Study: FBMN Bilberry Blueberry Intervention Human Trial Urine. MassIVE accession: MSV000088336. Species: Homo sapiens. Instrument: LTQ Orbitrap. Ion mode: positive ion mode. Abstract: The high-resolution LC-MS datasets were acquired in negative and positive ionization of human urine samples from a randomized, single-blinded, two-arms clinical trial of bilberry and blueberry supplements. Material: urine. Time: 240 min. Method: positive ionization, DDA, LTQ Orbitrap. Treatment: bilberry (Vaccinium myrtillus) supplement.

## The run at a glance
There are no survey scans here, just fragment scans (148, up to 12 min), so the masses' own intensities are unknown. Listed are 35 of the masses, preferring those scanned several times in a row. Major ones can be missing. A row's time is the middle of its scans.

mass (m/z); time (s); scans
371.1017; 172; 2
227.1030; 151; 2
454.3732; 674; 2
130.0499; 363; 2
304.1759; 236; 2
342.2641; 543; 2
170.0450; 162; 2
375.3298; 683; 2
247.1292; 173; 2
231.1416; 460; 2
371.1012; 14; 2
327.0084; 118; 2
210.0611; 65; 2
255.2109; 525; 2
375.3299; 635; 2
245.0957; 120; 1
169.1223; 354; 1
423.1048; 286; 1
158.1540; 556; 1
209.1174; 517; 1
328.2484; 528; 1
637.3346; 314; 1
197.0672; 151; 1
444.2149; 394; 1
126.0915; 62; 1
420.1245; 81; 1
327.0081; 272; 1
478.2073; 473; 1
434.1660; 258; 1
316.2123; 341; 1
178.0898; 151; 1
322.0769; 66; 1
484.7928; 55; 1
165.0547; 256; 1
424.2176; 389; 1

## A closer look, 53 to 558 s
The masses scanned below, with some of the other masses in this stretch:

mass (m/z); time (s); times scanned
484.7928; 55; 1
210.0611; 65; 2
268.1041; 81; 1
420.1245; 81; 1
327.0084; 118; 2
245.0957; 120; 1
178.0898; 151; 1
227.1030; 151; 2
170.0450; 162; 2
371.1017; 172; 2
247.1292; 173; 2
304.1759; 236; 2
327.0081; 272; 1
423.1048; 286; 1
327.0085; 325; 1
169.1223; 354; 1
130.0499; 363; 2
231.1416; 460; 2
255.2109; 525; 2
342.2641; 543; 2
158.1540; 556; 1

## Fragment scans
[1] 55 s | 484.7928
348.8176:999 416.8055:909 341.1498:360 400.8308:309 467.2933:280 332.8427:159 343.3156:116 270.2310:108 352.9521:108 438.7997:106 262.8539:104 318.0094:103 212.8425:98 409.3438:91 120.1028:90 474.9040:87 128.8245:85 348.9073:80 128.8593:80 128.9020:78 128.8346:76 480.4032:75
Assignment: Likely inorganic or metal-containing ion.

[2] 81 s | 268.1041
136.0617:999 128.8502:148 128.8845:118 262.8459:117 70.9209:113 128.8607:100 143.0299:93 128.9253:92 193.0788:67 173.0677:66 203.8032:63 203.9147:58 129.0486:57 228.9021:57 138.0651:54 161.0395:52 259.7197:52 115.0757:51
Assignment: Ion C10H14N5O4+, likely [M+H]+ of C10H13N5O4; structure open. A better scan would help confirm this.
Peak formulas, by exact mass: 115.0757: C6H11O2+ | 136.0617: C5H6N5+
Structure candidates for C10H13N5O4 [M+H]+, most likely first: Adenosine, Nc1ncnc2c1ncn2C1OC(CO)C(O)C1O (0.12) | 2-(hydroxymethyl)-5-(2-imino-1H-purin-9-yl)oxolane-3,4-diol, N=c1nc2c(c[nH]1)ncn2C1OC(CO)C(O)C1O (0.05) | something else (0.83)

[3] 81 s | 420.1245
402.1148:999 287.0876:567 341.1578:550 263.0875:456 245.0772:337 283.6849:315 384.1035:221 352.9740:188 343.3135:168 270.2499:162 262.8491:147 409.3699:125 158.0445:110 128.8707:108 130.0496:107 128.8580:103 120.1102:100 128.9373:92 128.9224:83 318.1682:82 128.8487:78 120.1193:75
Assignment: Mass differences fit 2 H2O to 384.1035.

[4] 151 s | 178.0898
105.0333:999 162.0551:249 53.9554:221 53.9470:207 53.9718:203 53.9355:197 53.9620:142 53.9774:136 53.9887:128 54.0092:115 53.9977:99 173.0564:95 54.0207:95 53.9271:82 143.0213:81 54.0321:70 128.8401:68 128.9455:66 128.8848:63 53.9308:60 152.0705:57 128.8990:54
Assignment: Tentative composition C7H16NO2S+. A better scan would help confirm this. Some main peaks are unassigned, so the spectrum may be mixed.

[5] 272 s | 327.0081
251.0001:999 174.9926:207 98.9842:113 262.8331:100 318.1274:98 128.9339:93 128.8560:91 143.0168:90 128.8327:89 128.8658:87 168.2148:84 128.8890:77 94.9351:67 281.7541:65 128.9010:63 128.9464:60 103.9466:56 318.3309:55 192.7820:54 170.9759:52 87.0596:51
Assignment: Ion C9H19Cl3O4P+, likely [M+H]+ of C9H18Cl3O4P; structure open.

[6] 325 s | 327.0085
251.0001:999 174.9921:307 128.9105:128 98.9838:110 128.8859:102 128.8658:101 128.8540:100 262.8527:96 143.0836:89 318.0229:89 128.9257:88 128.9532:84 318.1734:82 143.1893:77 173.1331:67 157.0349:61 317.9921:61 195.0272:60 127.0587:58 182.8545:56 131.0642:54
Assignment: Tentative composition C9H19Cl3O4P+.

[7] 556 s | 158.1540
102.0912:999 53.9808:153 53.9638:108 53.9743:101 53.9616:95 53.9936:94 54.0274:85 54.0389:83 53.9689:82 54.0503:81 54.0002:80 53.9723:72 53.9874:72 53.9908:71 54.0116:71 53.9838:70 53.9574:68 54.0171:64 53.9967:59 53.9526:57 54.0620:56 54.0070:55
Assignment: Tentative composition C9H20NO+.
Peak formulas, by exact mass: 102.0912: C5H12NO+ (C4H8 lost)

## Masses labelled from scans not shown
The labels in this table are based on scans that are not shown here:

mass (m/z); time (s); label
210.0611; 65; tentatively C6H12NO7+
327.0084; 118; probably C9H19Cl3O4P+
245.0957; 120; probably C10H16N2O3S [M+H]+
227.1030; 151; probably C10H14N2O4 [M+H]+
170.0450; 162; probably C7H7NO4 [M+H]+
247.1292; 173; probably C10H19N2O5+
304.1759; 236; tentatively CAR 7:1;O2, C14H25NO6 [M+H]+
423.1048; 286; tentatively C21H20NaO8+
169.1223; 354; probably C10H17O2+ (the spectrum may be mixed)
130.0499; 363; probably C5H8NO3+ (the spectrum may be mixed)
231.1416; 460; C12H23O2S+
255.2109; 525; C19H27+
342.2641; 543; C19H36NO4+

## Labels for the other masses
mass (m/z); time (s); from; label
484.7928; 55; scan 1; probably an inorganic or metal-containing ion
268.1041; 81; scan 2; probably C10H13N5O4 [M+H]+
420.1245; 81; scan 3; no label
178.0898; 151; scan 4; tentatively C7H16NO2S+ (the spectrum may be mixed)
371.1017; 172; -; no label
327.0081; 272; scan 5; probably C9H18Cl3O4P [M+H]+
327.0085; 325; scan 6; tentatively C9H19Cl3O4P+
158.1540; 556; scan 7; tentatively C9H20NO+